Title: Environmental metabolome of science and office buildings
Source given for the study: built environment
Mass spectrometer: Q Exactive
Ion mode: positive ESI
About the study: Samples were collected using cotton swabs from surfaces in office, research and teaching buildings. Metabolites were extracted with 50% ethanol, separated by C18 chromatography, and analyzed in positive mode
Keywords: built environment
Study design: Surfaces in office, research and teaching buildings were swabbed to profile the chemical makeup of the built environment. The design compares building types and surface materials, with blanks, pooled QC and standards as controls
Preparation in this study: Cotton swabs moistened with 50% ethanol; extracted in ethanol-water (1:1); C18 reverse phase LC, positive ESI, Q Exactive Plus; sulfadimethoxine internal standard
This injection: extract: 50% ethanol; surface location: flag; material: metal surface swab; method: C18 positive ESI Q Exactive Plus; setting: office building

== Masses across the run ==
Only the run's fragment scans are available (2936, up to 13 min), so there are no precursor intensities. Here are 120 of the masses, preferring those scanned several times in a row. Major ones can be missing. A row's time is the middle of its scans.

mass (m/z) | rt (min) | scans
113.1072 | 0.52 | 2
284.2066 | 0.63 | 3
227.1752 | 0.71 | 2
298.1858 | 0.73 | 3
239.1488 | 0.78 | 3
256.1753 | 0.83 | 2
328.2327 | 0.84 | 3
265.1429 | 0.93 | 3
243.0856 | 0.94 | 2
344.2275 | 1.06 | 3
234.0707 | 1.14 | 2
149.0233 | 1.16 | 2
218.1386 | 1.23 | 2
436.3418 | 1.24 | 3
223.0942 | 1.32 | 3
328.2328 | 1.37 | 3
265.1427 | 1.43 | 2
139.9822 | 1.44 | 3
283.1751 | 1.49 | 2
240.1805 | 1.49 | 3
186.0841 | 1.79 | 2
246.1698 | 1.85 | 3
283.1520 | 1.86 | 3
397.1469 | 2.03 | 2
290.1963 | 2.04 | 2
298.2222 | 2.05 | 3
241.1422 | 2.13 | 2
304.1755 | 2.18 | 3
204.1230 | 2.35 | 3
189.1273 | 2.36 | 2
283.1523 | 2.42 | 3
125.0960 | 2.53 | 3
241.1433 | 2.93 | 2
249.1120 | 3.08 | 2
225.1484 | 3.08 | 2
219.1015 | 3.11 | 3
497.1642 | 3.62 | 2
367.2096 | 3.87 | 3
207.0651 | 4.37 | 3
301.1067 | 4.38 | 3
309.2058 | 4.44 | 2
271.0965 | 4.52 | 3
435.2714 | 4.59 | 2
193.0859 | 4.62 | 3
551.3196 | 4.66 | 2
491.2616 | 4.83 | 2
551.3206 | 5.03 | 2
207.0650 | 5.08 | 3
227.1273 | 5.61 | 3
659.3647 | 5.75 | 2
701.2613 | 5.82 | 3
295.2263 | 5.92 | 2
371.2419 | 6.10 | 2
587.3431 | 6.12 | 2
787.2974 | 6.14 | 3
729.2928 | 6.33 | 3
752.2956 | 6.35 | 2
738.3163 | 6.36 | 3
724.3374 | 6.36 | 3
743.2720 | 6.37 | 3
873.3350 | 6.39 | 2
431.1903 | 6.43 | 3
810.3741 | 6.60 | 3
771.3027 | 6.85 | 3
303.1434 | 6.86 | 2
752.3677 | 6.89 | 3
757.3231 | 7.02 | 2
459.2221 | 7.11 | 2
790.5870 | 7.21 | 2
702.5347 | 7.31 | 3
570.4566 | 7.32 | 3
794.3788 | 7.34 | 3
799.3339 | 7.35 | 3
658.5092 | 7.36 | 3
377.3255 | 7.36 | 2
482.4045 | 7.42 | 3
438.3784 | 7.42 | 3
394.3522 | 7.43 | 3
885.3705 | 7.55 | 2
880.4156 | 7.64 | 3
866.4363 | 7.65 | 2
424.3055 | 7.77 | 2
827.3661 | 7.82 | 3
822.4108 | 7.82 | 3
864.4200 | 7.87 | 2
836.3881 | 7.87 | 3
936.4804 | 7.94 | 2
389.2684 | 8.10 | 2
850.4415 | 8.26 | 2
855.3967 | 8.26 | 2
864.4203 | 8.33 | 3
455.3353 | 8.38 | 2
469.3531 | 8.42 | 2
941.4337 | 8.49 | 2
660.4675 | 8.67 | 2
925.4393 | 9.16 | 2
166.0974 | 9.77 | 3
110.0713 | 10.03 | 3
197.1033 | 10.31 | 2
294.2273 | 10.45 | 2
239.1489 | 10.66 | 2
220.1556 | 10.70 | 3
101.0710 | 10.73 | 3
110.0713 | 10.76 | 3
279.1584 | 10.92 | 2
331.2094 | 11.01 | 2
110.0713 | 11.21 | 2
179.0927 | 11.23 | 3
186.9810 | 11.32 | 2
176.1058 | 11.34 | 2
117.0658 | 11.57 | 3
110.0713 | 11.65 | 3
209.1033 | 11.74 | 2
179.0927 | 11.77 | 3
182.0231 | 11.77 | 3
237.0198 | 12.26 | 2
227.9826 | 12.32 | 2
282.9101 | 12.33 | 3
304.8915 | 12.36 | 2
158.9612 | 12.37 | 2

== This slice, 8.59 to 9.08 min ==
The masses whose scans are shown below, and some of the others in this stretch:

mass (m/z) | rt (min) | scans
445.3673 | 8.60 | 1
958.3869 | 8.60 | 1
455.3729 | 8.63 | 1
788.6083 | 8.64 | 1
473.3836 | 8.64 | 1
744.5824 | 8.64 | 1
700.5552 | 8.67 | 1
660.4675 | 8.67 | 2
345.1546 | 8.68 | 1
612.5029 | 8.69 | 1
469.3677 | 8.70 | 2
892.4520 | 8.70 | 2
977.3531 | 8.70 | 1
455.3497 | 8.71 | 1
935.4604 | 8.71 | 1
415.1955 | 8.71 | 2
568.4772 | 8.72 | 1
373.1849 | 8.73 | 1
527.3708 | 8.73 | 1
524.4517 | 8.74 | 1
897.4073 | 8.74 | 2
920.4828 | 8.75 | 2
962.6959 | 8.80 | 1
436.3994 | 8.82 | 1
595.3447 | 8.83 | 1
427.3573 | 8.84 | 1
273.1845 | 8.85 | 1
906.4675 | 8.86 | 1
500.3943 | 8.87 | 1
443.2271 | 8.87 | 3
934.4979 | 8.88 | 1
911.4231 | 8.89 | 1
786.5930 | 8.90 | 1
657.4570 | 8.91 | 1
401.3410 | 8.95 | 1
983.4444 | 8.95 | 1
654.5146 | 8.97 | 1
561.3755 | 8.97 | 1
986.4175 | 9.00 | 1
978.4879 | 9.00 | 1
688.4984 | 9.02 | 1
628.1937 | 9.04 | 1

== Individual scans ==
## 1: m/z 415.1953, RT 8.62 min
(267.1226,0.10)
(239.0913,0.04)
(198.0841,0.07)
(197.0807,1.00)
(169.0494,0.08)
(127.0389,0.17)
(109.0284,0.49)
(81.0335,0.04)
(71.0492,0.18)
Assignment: Ion formula probably C20H31O9+. Confidence 0.76.
Assigned peaks:
m/z 71.0492 C4H7O+
m/z 109.0284 C6H5O2+
m/z 127.0389 C6H7O3+
m/z 169.0494 C8H9O4+
m/z 197.0807 C10H13O4+
m/z 267.1226 C14H19O5+

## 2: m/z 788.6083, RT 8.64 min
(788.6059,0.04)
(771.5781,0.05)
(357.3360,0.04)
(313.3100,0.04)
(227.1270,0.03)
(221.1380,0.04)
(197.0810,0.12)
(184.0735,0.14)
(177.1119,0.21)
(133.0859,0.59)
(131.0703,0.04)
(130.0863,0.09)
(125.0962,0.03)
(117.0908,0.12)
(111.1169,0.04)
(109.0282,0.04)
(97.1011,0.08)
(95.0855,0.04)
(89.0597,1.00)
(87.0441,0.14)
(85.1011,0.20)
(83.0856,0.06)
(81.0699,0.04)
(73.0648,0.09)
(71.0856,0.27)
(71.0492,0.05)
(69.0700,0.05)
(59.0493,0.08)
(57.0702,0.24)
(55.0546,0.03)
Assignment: C40H86NO13+; most likely C40H82O13 as [M+NH4]+. No structure assigned. Confidence 0.97. Class: Organooxygen compounds.
Assigned peaks:
m/z 57.0702 C4H9+
m/z 59.0493 C3H7O+
m/z 69.0700 C5H9+
m/z 71.0492 C4H7O+
m/z 71.0856 C5H11+
m/z 73.0648 C4H9O+
m/z 83.0856 C6H11+
m/z 85.1011 C6H13+
m/z 87.0441 C4H7O2+
m/z 89.0597 C4H9O2+
m/z 95.0855 C7H11+
m/z 97.1011 C7H13+
m/z 111.1169 C8H15+
m/z 117.0908 C6H13O2+
m/z 133.0859 C6H13O3+
m/z 177.1119 C8H17O4+
m/z 197.0810 C10H13O4+
m/z 313.3100 C20H41O2+
m/z 788.6059 C40H86NO13+ (precursor)

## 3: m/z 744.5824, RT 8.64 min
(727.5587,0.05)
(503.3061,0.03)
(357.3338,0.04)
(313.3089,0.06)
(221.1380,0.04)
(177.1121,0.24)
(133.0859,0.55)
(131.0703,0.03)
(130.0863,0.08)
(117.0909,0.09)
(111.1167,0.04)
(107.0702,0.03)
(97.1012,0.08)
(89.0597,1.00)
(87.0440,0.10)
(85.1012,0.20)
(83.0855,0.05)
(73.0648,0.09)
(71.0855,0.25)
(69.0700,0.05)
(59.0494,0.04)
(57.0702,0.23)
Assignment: C38H82NO12+; most likely C38H78O12 as [M+NH4]+. No structure assigned. Confidence 0.99. Class: Organooxygen compounds.
Candidates for C38H78O12 [M+NH4]+, with the chance of each:
CCCCCCCCCCCCCCCCOCCOCCOCCOCCOCCOCCOCCOCCOCCOCCOCCO (0.44)
not listed (0.56)
Assigned peaks:
m/z 57.0702 C4H9+
m/z 69.0700 C5H9+
m/z 71.0855 C5H11+
m/z 73.0648 C4H9O+
m/z 83.0855 C6H11+
m/z 85.1012 C6H13+
m/z 87.0440 C4H7O2+
m/z 89.0597 C4H9O2+
m/z 97.1012 C7H13+
m/z 117.0909 C6H13O2+
m/z 133.0859 C6H13O3+
m/z 177.1121 C8H17O4+
m/z 313.3089 C20H41O2+
m/z 727.5587 C38H79O12+ loss of NH3

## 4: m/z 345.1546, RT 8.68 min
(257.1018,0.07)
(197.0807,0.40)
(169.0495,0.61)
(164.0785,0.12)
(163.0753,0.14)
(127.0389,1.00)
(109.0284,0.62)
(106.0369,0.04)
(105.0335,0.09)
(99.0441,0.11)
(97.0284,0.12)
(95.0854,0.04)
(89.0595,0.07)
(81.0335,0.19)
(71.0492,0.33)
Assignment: Ion formula probably C16H25O8+. Confidence 0.81.
Assigned peaks:
m/z 71.0492 C4H7O+
m/z 81.0335 C5H5O+
m/z 89.0595 C4H9O2+
m/z 95.0854 C7H11+
m/z 97.0284 C5H5O2+
m/z 99.0441 C5H7O2+
m/z 105.0335 C7H5O+
m/z 109.0284 C6H5O2+
m/z 127.0389 C6H7O3+
m/z 163.0753 C10H11O2+
m/z 169.0495 C8H9O4+
m/z 197.0807 C10H13O4+
m/z 257.1018 C12H17O6+ loss of C4H8O2

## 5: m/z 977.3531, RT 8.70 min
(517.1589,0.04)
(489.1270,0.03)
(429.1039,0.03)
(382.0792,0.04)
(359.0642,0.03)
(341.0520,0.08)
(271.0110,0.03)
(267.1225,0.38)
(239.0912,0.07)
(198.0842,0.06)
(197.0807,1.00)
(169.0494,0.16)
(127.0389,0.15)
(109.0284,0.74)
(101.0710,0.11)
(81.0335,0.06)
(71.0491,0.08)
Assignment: Low-mass fragments fit 169.0494 C8H9O4+, 127.0389 C6H7O3+, 109.0284 C6H5O2+, 101.0710 C4H9N2O+, 81.0335 C5H5O+, 71.0491 C4H7O+. No confident formula. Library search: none.

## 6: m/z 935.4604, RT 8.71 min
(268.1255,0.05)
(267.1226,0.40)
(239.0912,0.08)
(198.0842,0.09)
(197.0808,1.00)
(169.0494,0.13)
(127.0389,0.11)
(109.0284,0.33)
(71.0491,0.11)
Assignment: Low-mass fragments fit 169.0494 C8H9O4+, 127.0389 C6H7O3+, 109.0284 C6H5O2+, 71.0491 C4H7O+. No confident formula. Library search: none.

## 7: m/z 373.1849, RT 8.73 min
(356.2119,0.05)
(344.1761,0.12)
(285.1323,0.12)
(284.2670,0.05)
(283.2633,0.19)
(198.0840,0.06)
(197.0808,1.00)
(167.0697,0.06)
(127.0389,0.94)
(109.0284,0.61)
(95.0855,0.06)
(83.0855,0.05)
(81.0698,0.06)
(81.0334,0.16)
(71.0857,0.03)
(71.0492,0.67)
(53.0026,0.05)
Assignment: Ion formula probably C18H29O8+. Confidence 0.81.
Assigned peaks:
m/z 53.0026 C3HO+
m/z 71.0492 C4H7O+
m/z 81.0334 C5H5O+
m/z 81.0698 C6H9+
m/z 83.0855 C6H11+
m/z 95.0855 C7H11+
m/z 109.0284 C6H5O2+
m/z 127.0389 C6H7O3+
m/z 167.0697 C9H11O3+
m/z 197.0808 C10H13O4+
m/z 285.1323 C14H21O6+ loss of C4H8O2

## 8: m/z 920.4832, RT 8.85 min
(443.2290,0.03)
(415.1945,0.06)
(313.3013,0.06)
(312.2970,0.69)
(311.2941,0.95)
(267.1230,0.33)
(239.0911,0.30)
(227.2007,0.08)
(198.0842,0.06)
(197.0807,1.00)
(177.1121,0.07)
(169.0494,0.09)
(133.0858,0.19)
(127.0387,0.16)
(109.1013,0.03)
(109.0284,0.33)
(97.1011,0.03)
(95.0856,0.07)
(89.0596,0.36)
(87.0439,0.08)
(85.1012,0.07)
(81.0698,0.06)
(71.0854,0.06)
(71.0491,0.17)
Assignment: Ion formula probably C44H74NO19+. Confidence 0.58.
Candidates for C44H70O19 [M+NH4]+, with the chance of each:
CC(C)C(=O)OCC1OC(OC2(COC(=O)C(C)C)OC(COC(=O)C(C)C)C(OC(=O)C(C)C)C2OC(=O)C(C)C)C(OC(=O)C(C)C)C(OC(=O)C(C)C)C1OC(=O)C(C)C (0.21)
CC(C)C(=O)OCC1OC(OC2C(COC(=O)C(C)C)OC(OC(=O)C(C)C)C(OC(=O)C(C)C)C2OC(=O)C(C)C)C(OC(=O)C(C)C)C(OC(=O)C(C)C)C1OC(=O)C(C)C (0.14)
CC(C)C(=O)OCC1OC(OC2OC(COC(=O)C(C)C)C(OC(=O)C(C)C)C(OC(=O)C(C)C)C2OC(=O)C(C)C)C(OC(=O)C(C)C)C(OC(=O)C(C)C)C1OC(=O)C(C)C (0.08)
CCCC(=O)OCC1OC(OC2C(COC(=O)CCC)OC(COC(=O)CCC)(OC(=O)CCC)C2OC(=O)CCC)C(OC(=O)CCC)C(OC(=O)CCC)C1OC(=O)CCC (0.03)
not listed (0.54)
Assigned peaks:
m/z 71.0491 C4H7O+
m/z 71.0854 C5H11+
m/z 81.0698 C6H9+
m/z 85.1012 C6H13+
m/z 87.0439 C4H7O2+
m/z 89.0596 C4H9O2+
m/z 95.0856 C7H11+
m/z 109.0284 C6H5O2+
m/z 127.0387 C6H7O3+
m/z 133.0858 C6H13O3+
m/z 169.0494 C8H9O4+
m/z 177.1121 C8H17O4+
m/z 197.0807 C10H13O4+
m/z 227.2007 C14H27O2+
m/z 239.0911 C12H15O5+
m/z 267.1230 C14H19O5+
m/z 311.2941 C20H39O2+
m/z 415.1945 C20H31O9+

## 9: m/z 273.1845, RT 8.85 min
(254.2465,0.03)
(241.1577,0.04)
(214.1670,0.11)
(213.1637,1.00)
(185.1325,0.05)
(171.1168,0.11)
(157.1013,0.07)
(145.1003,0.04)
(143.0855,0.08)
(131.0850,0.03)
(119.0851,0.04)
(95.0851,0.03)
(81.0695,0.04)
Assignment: Ion formula C18H25O2+; adduct and structure open. Confidence 0.99.
Assigned peaks:
m/z 81.0695 C6H9+
m/z 143.0855 C11H11+
m/z 157.1013 C12H13+
m/z 171.1168 C13H15+
m/z 185.1325 C14H17+ loss of C4H8O2
m/z 213.1637 C16H21+ loss of C2H4O2

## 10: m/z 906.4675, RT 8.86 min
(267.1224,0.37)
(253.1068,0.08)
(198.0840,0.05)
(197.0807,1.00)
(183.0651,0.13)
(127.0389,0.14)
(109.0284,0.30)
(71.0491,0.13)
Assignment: Low-mass fragments fit 127.0389 C6H7O3+, 109.0284 C6H5O2+, 71.0491 C4H7O+. No confident formula. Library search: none.

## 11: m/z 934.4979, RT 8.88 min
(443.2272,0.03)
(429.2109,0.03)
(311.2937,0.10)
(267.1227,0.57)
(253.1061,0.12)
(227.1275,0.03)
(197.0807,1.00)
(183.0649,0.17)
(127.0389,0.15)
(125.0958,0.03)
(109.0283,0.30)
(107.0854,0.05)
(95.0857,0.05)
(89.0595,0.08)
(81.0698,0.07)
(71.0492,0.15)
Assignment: Low-mass fragments fit 127.0389 C6H7O3+, 109.0283 C6H5O2+, 107.0854 C8H11+, 95.0857 C7H11+, 89.0595 C4H9O2+, 81.0698 C6H9+, 71.0492 C4H7O+. No confident formula. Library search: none.

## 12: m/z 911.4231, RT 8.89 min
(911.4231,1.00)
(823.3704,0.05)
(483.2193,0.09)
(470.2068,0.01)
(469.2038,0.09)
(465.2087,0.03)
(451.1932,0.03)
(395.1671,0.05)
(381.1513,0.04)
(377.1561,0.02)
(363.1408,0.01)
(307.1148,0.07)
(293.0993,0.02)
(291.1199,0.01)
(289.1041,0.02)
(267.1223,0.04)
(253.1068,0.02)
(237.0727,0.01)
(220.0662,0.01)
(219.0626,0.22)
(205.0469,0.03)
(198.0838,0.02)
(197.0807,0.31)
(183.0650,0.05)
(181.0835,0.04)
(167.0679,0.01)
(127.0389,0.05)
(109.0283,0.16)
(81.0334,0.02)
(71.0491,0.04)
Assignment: Low-mass fragments fit 127.0389 C6H7O3+, 109.0283 C6H5O2+, 81.0334 C5H5O+, 71.0491 C4H7O+. No confident formula. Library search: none.

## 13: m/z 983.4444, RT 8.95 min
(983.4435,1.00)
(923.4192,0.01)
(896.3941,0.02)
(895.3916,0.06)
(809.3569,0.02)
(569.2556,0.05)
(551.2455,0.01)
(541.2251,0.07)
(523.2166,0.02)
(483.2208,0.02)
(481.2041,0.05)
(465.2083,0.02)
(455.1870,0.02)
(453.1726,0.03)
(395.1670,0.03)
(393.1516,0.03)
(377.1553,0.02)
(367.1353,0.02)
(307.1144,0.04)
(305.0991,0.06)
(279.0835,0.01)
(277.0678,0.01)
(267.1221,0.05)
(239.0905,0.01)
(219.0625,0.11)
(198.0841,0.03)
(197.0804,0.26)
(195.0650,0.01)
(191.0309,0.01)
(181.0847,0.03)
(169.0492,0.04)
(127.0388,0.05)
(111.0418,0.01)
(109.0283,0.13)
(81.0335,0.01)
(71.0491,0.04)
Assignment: Ion formula probably C46H72NaO21+. Confidence 0.61.
Assigned peaks:
m/z 71.0491 C4H7O+
m/z 81.0335 C5H5O+
m/z 109.0283 C6H5O2+
m/z 111.0418 C4H8NaO2+
m/z 127.0388 C6H7O3+
m/z 169.0492 C8H9O4+
m/z 191.0309 C8H8NaO4+
m/z 195.0650 C10H11O4+
m/z 197.0804 C10H13O4+
m/z 219.0625 C10H12NaO4+
m/z 239.0905 C12H15O5+
m/z 267.1221 C14H19O5+
m/z 277.0678 C12H14NaO6+
m/z 279.0835 C12H16NaO6+
m/z 305.0991 C14H18NaO6+
m/z 307.1144 C14H20NaO6+
m/z 367.1353 C16H24NaO8+
m/z 393.1516 C18H26NaO8+
m/z 395.1670 C18H28NaO8+
m/z 453.1726 C20H30NaO10+
m/z 455.1870 C20H32NaO10+
m/z 465.2083 C22H34NaO9+
m/z 481.2041 C22H34NaO10+
m/z 541.2251 C24H38NaO12+
m/z 551.2455 C26H40NaO11+
m/z 569.2556 C26H42NaO12+
m/z 895.3916 C42H64NaO19+ loss of C4H8O2
m/z 983.4435 C46H72NaO21+ (precursor)

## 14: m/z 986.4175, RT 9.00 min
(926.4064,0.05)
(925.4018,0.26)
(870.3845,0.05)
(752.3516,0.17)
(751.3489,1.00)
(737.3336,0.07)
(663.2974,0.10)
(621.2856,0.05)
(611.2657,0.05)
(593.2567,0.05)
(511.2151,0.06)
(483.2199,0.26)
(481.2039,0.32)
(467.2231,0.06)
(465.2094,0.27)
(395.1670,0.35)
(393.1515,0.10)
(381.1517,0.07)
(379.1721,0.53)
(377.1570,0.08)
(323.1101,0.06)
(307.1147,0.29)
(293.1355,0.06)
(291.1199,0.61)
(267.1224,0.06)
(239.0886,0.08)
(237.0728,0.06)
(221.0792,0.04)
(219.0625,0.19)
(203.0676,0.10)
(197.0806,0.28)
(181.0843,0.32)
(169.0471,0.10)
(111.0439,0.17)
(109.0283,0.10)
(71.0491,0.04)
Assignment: Low-mass fragments fit 111.0439 C6H7O2+, 109.0283 C6H5O2+. No confident formula. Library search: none.

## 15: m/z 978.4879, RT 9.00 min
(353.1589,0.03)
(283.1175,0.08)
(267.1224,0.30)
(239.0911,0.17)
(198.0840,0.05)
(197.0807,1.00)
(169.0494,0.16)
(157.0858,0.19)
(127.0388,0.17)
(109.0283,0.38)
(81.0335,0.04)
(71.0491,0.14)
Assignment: Low-mass fragments fit 169.0494 C8H9O4+, 157.0858 C8H13O3+, 127.0388 C6H7O3+, 109.0283 C6H5O2+, 71.0491 C4H7O+. No confident formula. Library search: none.

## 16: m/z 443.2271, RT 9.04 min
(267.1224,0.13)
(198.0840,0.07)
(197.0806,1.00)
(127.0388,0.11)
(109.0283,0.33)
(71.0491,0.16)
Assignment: Candidate ion formulas, none certain: C22H35O9+, score 0.85. The first would be C22H34O9 as [M+H]+. If C22H35O9+: fragments: 267.1224 C14H19O5+, 197.0806 C10H13O4+, 127.0388 C6H7O3+, 109.0283 C6H5O2+, 71.0491 C4H7O+. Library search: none.

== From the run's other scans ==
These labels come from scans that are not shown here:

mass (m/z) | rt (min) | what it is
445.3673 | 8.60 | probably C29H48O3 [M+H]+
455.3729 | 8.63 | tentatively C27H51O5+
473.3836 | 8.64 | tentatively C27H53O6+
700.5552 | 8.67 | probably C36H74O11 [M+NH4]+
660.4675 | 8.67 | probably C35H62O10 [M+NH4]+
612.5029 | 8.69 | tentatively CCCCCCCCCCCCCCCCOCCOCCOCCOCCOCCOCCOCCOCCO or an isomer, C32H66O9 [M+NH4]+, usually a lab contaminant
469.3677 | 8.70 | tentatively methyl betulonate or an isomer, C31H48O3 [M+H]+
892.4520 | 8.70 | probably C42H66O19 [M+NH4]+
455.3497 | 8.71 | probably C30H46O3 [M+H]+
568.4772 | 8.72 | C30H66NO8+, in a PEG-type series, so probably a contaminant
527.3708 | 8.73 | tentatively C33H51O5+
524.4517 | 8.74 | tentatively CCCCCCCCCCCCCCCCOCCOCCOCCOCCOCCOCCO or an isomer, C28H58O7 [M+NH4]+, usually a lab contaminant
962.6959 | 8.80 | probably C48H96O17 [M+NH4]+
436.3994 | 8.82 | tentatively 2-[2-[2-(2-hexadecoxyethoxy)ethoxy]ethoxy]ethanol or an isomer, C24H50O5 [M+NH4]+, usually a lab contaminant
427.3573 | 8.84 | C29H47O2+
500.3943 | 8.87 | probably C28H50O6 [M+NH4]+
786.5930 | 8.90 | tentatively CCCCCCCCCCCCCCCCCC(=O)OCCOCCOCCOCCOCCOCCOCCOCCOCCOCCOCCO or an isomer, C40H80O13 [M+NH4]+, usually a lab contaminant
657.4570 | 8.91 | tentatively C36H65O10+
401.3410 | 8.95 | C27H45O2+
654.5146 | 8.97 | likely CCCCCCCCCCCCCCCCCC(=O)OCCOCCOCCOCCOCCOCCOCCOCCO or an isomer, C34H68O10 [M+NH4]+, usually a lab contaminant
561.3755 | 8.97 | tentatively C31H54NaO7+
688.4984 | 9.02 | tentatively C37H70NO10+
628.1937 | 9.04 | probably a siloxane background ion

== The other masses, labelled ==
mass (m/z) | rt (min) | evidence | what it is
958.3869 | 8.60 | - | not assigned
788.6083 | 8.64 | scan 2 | probably C40H82O13 [M+NH4]+
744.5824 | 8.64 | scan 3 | probably C38H78O12 [M+NH4]+
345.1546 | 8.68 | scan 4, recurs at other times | tentatively C16H25O8+ (perhaps background, or a peak's tail)
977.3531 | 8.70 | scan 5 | not assigned
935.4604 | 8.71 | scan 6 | not assigned
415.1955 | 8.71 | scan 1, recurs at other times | tentatively C20H31O9+ (perhaps background, or a peak's tail)
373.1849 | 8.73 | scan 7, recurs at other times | tentatively C18H29O8+ (perhaps background, or a peak's tail)
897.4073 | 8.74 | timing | probably [M+Na]+ of the molecule that gives 892.4520 (C42H66O19)
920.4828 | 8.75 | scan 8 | tentatively C44H74NO19+
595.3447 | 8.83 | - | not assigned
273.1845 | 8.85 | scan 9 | C18H25O2+
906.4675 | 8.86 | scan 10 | not assigned
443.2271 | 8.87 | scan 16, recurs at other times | not assigned (perhaps background, or a peak's tail)
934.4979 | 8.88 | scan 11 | not assigned
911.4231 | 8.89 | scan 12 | not assigned
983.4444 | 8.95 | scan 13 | tentatively C46H72NaO21+
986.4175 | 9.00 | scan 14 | not assigned
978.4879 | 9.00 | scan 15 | not assigned

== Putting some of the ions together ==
- At 8.70 min, 2 masses probably come from one molecule, C42H66O19: 892.4520 [M+NH4]+ and 897.4073 [M+Na]+.